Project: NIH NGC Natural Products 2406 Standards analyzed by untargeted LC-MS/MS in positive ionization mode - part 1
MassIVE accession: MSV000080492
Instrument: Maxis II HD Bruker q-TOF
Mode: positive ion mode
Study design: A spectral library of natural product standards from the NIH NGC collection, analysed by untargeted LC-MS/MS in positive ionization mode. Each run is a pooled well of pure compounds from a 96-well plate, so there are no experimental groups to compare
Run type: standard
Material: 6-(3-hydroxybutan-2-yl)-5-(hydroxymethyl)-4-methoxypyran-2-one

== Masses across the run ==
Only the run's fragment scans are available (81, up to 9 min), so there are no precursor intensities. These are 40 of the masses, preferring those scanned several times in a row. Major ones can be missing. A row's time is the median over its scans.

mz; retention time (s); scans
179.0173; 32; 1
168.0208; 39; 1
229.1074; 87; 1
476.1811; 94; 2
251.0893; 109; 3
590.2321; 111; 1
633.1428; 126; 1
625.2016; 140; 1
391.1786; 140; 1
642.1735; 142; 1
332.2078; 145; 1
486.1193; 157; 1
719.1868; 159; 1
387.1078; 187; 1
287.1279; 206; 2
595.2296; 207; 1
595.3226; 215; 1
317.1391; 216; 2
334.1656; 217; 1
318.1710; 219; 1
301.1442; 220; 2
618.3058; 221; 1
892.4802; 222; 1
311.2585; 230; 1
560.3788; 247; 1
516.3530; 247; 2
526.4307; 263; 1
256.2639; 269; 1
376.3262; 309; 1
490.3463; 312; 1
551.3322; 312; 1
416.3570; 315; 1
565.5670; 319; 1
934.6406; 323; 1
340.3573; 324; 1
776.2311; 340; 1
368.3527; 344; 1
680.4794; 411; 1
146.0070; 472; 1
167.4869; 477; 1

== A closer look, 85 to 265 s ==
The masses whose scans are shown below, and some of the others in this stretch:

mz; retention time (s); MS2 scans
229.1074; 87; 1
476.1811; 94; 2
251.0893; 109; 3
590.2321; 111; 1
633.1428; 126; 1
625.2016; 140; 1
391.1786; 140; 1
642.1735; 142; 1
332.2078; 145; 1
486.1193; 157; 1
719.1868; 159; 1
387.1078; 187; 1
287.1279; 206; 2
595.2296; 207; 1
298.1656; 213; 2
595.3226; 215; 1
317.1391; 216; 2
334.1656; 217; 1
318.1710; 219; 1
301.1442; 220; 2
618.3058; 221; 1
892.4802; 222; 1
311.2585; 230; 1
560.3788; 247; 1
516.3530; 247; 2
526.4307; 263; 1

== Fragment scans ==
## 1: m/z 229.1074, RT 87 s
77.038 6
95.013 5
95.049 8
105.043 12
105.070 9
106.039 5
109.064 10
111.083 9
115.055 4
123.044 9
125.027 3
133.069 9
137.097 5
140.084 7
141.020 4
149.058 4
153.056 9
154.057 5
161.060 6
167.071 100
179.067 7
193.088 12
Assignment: Ion C11H17O5+, likely [M+H]+ of C11H16O5; structure open. Estimated probability 0.94.
Peak assignments:
  77.038: C6H5+
  95.013: C5H3O2+
  95.049: C6H7O+
  105.070: C8H9+
  109.064: C7H9O+
  123.044: C7H7O2+
  137.097: C9H13O+
  153.056: C8H9O3+
  161.060: C10H9O2+
  167.071: C9H11O3+
Chance of each structure for C11H16O5 [M+H]+:
  chlamydospordiol, COc1cc(=O)oc(C(C)C(C)O)c1CO, p=14%
  COc1cc(=O)oc(C)c1C(O)CC(C)O (in silico), p=3%
  none of these, p=83%

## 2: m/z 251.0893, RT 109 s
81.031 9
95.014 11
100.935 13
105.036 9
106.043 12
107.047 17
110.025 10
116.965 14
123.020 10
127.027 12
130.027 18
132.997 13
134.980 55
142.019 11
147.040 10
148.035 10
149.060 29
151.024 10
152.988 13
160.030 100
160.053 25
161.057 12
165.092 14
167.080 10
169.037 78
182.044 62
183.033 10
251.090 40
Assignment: Ion formula probably C11H16NaO5+. Another ion of the same compound would help confirm this. Much of the strong signal is not assigned to this ion.

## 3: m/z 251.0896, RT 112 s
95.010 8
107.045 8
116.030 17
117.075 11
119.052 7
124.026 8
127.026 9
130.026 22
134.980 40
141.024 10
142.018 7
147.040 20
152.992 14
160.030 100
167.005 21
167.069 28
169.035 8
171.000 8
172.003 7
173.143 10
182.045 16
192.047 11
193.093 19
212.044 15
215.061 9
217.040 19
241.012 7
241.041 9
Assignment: Ion formula probably C11H16NaO5+. Another ion of the same compound would help confirm this. Much of the strong signal is not assigned to this ion.

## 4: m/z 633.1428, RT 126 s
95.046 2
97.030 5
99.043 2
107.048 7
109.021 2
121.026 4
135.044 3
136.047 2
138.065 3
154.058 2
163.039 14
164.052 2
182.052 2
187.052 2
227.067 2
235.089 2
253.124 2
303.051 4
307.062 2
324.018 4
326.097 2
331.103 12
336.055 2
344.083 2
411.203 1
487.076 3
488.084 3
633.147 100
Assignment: Tentatively RUTIN, CC1OC(OCC2OC(Oc3c(-c4ccc(O)c(O)c4)oc4cc(O)cc(O)c4c3=O)C(O)C(O)C2O)C(O)C(O)C1O or a related isomer (C27H30O16, [M+Na]+). Estimated probability 0.66.
Peak assignments:
  95.046: C4H8NaO+
  97.030: C5H5O2+
  121.026: C5H6NaO2+
  135.044: C8H7O2+
  163.039: C9H7O3+
  227.067: C12H12NaO3+
  253.124: C17H17O2+
  303.051: C15H11O7+
  487.076: C19H19O15+
  633.147: precursor
Chance of each structure for C27H30O16 [M+Na]+:
  RUTIN, CC1OC(OCC2OC(Oc3c(-c4ccc(O)c(O)c4)oc4cc(O)cc(O)c4c3=O)C(O)C(O)C2O)C(O)C(O)C1O, p=30%
  CC1OC(OCC2OC(Oc3c(-c4ccc(O)c(O)c4)oc4c(O)cc(O)cc4c3=O)C(O)C(O)C2O)C(O)C(O)C1O, p=4%
  none of these, p=66%

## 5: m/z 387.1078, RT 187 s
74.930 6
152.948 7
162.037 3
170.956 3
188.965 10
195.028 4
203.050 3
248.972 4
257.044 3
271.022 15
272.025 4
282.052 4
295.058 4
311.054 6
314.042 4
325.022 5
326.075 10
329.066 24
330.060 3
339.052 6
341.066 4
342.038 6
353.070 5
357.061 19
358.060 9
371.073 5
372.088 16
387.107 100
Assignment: Ion C20H19O8+, likely [M+H]+ of C20H18O8; structure open. Estimated probability 0.99.
Peak assignments:
  195.028: C9H7O5+
  257.044: C14H9O5+
  295.058: C17H11O5+
  311.054: C17H11O6+
  329.066: C17H13O7+
  339.052: C18H11O7+
  341.066: C18H13O7+
  353.070: C19H13O7+
  357.061: C18H13O8+
  371.073: C19H15O8+
  387.107: precursor
Chance of each structure for C20H18O8 [M+H]+:
  Irisflorentin, COc1cc(-c2coc3cc4c(c(OC)c3c2=O)OCO4)cc(OC)c1OC, p=25%
  5,3',4',5'-Tetramethoxy-6,7-methylenedioxyflavone, COc1cc(-c2cc(=O)c3c(OC)c4c(cc3o2)OCO4)cc(OC)c1OC, p=4%
  none of these, p=71%

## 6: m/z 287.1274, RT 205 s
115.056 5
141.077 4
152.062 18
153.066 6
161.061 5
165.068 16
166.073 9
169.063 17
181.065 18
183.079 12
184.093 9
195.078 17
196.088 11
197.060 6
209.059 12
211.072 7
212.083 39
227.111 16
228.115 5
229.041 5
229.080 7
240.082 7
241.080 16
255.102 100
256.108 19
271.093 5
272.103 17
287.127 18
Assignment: Ion C17H19O4+, likely [M+H]+ of C17H18O4; structure open. Estimated probability 0.75.
Peak assignments:
  161.061: C10H9O2+
  169.063: C12H9O+
  181.065: C13H9O+
  183.079: C13H11O+
  197.060: C13H9O2+
  209.059: C14H9O2+
  255.102: C16H15O3+
  271.093: C16H15O4+
  287.127: precursor

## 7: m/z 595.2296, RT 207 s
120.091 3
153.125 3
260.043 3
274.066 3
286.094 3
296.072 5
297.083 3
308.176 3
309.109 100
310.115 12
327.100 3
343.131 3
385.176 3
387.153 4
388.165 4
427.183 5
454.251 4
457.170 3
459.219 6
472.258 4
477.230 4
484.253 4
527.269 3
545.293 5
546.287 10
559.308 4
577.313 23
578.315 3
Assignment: Comes out with scan 6, and together they fit one molecule, C17H18O4, as [M+H]+ there and [2M+Na]+ here. The ion is then C34H36NaO8+.
Peak assignments:
  427.183: C26H28NaO4+

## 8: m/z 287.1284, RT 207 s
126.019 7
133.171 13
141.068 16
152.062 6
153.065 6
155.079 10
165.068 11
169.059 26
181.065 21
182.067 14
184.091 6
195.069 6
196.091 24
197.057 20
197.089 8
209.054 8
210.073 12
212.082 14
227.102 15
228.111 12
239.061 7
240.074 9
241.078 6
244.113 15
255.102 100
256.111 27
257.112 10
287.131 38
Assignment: Ion C17H19O4+, likely [M+H]+ of C17H18O4; structure open.

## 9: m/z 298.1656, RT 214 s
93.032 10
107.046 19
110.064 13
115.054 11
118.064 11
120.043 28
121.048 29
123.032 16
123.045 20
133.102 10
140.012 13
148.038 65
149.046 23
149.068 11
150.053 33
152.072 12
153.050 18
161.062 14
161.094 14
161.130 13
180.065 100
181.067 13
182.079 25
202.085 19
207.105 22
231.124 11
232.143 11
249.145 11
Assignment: Ion formula probably C15H24NO5+. Estimated probability 0.53.
Peak assignments:
  93.032: C6H5O+
  115.054: C9H7+
  118.064: C8H8N+
  120.043: C7H6NO+
  121.048: C4H9O4+
  123.045: C7H7O2+
  133.102: C10H13+
  148.038: C8H6NO2+
  149.046: C5H9O5+
  150.053: C8H8NO2+
  152.072: C8H10NO2+
  161.094: C11H13O+
  180.065: C9H10NO3+
  182.079: C9H12NO3+
  202.085: C12H12NO2+
  231.124: C11H19O5+

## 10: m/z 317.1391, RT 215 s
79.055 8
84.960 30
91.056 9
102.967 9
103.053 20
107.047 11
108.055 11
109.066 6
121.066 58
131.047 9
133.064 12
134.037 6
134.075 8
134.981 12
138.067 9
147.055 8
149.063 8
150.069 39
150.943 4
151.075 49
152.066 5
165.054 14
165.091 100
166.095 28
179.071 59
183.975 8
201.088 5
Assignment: Ion C18H21O5+, likely [M+H]+ of C18H20O5; structure open. Estimated probability 0.95.
Peak assignments:
  79.055: C6H7+
  91.056: C7H7+
  103.053: C8H7+
  109.066: C7H9O+
  121.066: C8H9O+
  131.047: C9H7O+
  133.064: C9H9O+
  151.075: C9H11O2+
  165.054: C9H9O3+
  165.091: C10H13O2+
  179.071: C10H11O3+
Chance of each structure for C18H20O5 [M+H]+:
  6-[2-(3,5-dimethoxyphenyl)ethyl]-4-methoxy-1,3-benzodioxole, COc1cc(CCc2cc(OC)c3c(c2)OCO3)cc(OC)c1, p=27%
  6-[2-(3,4-dimethoxyphenyl)ethyl]-4-methoxy-1,3-benzodioxole, COc1ccc(CCc2cc(OC)c3c(c2)OCO3)cc1OC (in silico), p=13%
  none of these, p=60%

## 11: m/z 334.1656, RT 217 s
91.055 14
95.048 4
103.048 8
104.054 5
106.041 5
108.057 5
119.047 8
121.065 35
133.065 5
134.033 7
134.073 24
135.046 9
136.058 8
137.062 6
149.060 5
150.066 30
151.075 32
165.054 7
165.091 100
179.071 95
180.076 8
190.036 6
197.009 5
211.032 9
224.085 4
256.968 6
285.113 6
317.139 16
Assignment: Comes out with scan 10, and the two masses fit one molecule, C18H20O5, as [M+H]+ there and [M+NH4]+ here. So this ion is probably C18H24NO5+.
Peak assignments:
  91.055: C7H7+
  95.048: C6H7O+
  121.065: C8H9O+
  133.065: C9H9O+
  135.046: C8H7O2+
  149.060: C9H9O2+
  151.075: C9H11O2+
  165.054: C9H9O3+
  165.091: C10H13O2+
  179.071: C10H11O3+
  285.113: C17H17O4+
  317.139: C18H21O5+

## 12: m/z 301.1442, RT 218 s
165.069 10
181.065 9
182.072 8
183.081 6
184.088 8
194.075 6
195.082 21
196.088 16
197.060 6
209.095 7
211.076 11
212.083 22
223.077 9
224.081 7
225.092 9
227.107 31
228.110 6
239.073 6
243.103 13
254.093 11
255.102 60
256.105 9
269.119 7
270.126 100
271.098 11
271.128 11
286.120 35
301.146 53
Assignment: Tentatively 2,3,5,7-tetramethoxy-9,10-dihydrophenanthrene, COc1cc2c(c(OC)c1)-c1cc(OC)c(OC)cc1CC2 or a related isomer (C18H20O4, [M+H]+). Estimated probability 0.50.
Peak assignments:
  165.069: C13H9+
  181.065: C13H9O+
  183.081: C13H11O+
  195.082: C14H11O+
  197.060: C13H9O2+
  209.095: C15H13O+
  211.076: C14H11O2+
  223.077: C15H11O2+
  225.092: C15H13O2+
  227.107: C15H15O2+
  243.103: C15H15O3+
  255.102: C16H15O3+
  269.119: C17H17O3+
  271.098: C16H15O4+
  301.146: precursor
Chance of each structure for C18H20O4 [M+H]+:
  2,3,5,7-tetramethoxy-9,10-dihydrophenanthrene, COc1cc2c(c(OC)c1)-c1cc(OC)c(OC)cc1CC2, p=32%
  2,3,6,7-tetramethoxy-9,10-dihydroanthracene, COc1cc2c(cc1OC)Cc1cc(OC)c(OC)cc1C2, p=5%
  none of these, p=63%

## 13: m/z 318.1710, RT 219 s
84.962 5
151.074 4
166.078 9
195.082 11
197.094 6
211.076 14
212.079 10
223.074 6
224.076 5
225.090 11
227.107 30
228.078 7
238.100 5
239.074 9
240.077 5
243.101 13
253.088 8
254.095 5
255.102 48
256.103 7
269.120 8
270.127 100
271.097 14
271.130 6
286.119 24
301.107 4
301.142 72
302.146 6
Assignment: Appears at about the same time as scan 12, and the two masses fit one molecule, C18H20O4, as [M+H]+ there and [M+NH4]+ here. So this ion is probably C18H24NO4+.
Peak assignments:
  151.074: C9H11O2+
  197.094: C14H13O+
  223.074: C15H11O2+
  225.090: C15H13O2+
  227.107: C15H15O2+
  243.101: C15H15O3+
  255.102: C16H15O3+
  269.120: C17H17O3+
  301.142: C18H21O4+

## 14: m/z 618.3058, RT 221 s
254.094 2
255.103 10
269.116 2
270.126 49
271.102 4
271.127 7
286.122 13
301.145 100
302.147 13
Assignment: Comes out with scan 12, and the two masses fit one molecule, C18H20O4, as [M+H]+ there and [2M+NH4]+ here. The ion is then C36H44NO8+.
Peak assignments:
  255.103: C16H15O3+
  286.122: C20H16NO+
  301.145: C18H21O4+

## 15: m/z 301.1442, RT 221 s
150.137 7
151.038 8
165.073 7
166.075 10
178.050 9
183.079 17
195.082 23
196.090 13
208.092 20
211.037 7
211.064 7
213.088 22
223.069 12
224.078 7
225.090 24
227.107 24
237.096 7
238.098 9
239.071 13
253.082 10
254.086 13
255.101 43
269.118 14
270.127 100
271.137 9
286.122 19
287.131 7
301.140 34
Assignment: Ion C18H21O4+, likely [M+H]+ of C18H20O4; structure open. Estimated probability 0.82.
Peak assignments:
  151.038: C8H7O3+
  183.079: C13H11O+
  195.082: C14H11O+
  225.090: C15H13O2+
  227.107: C15H15O2+
  239.071: C15H11O3+
  255.101: C16H15O3+
  269.118: C17H17O3+
  287.131: C17H19O4+
  301.140: precursor
Chance of each structure for C18H20O4 [M+H]+:
  2,3,5,7-tetramethoxy-9,10-dihydrophenanthrene, COc1cc2c(c(OC)c1)-c1cc(OC)c(OC)cc1CC2, p=44%
  2,3,6,7-tetramethoxy-9,10-dihydroanthracene, COc1cc2c(cc1OC)Cc1cc(OC)c(OC)cc1C2, p=6%
  none of these, p=50%

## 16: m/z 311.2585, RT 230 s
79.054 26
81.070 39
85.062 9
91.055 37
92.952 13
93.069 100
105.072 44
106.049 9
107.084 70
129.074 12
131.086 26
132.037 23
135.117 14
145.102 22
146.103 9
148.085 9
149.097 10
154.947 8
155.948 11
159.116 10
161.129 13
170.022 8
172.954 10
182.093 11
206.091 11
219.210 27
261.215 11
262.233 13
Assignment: Ion formula probably C19H35O3+. Estimated probability 0.53.
Peak assignments:
  79.054: C6H7+
  81.070: C6H9+
  91.055: C7H7+
  93.069: C7H9+
  105.072: C8H9+
  107.084: C8H11+
  131.086: C10H11+
  135.117: C10H15+
  145.102: C11H13+
  149.097: C10H13O+
  159.116: C12H15+
  219.210: C16H27+

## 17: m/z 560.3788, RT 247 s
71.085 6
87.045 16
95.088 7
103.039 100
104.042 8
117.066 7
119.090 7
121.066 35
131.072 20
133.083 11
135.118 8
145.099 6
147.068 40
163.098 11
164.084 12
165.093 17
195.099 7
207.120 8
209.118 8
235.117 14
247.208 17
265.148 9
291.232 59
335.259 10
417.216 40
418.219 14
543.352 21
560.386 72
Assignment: Composition C29H54NO9+; not identified further. Estimated probability 0.97.
Peak assignments:
  71.085: C5H11+
  87.045: C4H7O2+
  103.039: C4H7O3+
  121.066: C8H9O+
  135.118: C10H15+
  163.098: C7H15O4+
  165.093: C10H13O2+
  207.120: C9H19O5+
  209.118: C12H17O3+
  235.117: C10H19O6+
  247.208: C17H27O+
  291.232: C19H31O2+
  335.259: C21H35O3+
  417.216: C20H33O9+
  543.352: C29H51O9+

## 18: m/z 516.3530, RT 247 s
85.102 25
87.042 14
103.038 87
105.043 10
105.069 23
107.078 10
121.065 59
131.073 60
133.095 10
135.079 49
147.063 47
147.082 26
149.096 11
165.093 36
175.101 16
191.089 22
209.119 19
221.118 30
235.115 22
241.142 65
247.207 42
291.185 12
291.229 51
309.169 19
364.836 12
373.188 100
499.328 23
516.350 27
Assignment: Composition C27H50NO8+; not identified further. Estimated probability 0.99.
Peak assignments:
  85.102: C6H13+
  103.038: C4H7O3+
  105.069: C8H9+
  121.065: C8H9O+
  135.079: C9H11O+
  147.063: C6H11O4+
  147.082: C10H11O+
  149.096: C10H13O+
  165.093: C10H13O2+
  209.119: C12H17O3+
  221.118: C13H17O3+
  235.115: C10H19O6+
  241.142: C13H21O4+
  247.207: C17H27O+
  291.229: C19H31O2+
  373.188: C18H29O8+
  499.328: C27H47O8+
  516.350: precursor

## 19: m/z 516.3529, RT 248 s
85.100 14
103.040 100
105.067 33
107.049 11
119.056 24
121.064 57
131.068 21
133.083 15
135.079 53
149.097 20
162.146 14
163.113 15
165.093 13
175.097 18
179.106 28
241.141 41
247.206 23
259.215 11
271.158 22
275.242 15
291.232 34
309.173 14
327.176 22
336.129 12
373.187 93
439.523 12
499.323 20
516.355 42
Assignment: Composition C27H50NO8+; not identified further. Estimated probability 0.98.
Peak assignments:
  85.100: C6H13+
  103.040: C4H7O3+
  107.049: C7H7O+
  121.064: C8H9O+
  135.079: C9H11O+
  149.097: C10H13O+
  163.113: C11H15O+
  175.097: C8H15O4+
  179.106: C11H15O2+
  241.141: C13H21O4+
  247.206: C17H27O+
  291.232: C19H31O2+
  373.187: C18H29O8+
  499.323: C27H47O8+
  516.355: precursor

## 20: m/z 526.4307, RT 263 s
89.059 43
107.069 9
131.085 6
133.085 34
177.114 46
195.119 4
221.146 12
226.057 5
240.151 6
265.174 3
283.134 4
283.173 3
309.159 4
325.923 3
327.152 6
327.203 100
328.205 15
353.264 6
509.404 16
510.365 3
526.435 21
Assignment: Composition C27H60NO8+; not identified further. Estimated probability 0.99.
Peak assignments:
  107.069: C4H11O3+
  131.085: C10H11+
  327.203: C14H31O8+
  509.404: C27H57O8+
  526.435: precursor

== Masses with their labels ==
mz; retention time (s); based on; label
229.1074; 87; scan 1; probably C11H16O5 [M+H]+
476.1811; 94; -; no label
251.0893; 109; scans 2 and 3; tentatively C11H16NaO5+ (the spectrum may be mixed)
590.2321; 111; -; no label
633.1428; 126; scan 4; tentatively RUTIN or an isomer, C27H30O16 [M+Na]+
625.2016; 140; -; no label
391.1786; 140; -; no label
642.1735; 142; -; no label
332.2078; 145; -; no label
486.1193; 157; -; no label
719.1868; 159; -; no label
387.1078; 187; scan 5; probably C20H18O8 [M+H]+
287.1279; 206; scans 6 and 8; probably C17H18O4 [M+H]+
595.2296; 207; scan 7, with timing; probably [2M+Na]+ of the molecule that gives 287.1279 (C17H18O4)
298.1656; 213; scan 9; tentatively C15H24NO5+
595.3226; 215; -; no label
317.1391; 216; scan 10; probably C18H20O5 [M+H]+
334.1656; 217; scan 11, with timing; probably [M+NH4]+ of the molecule that gives 317.1391 (C18H20O5)
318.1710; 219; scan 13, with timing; probably [M+NH4]+ of the molecule that gives 301.1442 (C18H20O4)
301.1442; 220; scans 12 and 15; tentatively 2,3,5,7-tetramethoxy-9,10-dihydrophenanthrene or an isomer, C18H20O4 [M+H]+
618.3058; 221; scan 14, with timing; probably [2M+NH4]+ of the molecule that gives 301.1442 (C18H20O4)
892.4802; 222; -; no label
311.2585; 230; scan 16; tentatively C19H35O3+
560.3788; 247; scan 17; C29H54NO9+
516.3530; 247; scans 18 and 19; C27H50NO8+
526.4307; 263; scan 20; C27H60NO8+

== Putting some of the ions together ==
- At 206 s, 2 masses probably come from one molecule, C17H18O4: 287.1279 [M+H]+ and 595.2296 [2M+Na]+.
- At 216 s, 2 masses probably come from one molecule, C18H20O5: 317.1391 [M+H]+ and 334.1656 [M+NH4]+.
- At 220 s, 3 masses probably come from one molecule, tentatively 2,3,5,7-tetramethoxy-9,10-dihydrophenanthrene or an isomer (C18H20O4): 301.1442 [M+H]+, 318.1710 [M+NH4]+ and 618.3058 [2M+NH4]+.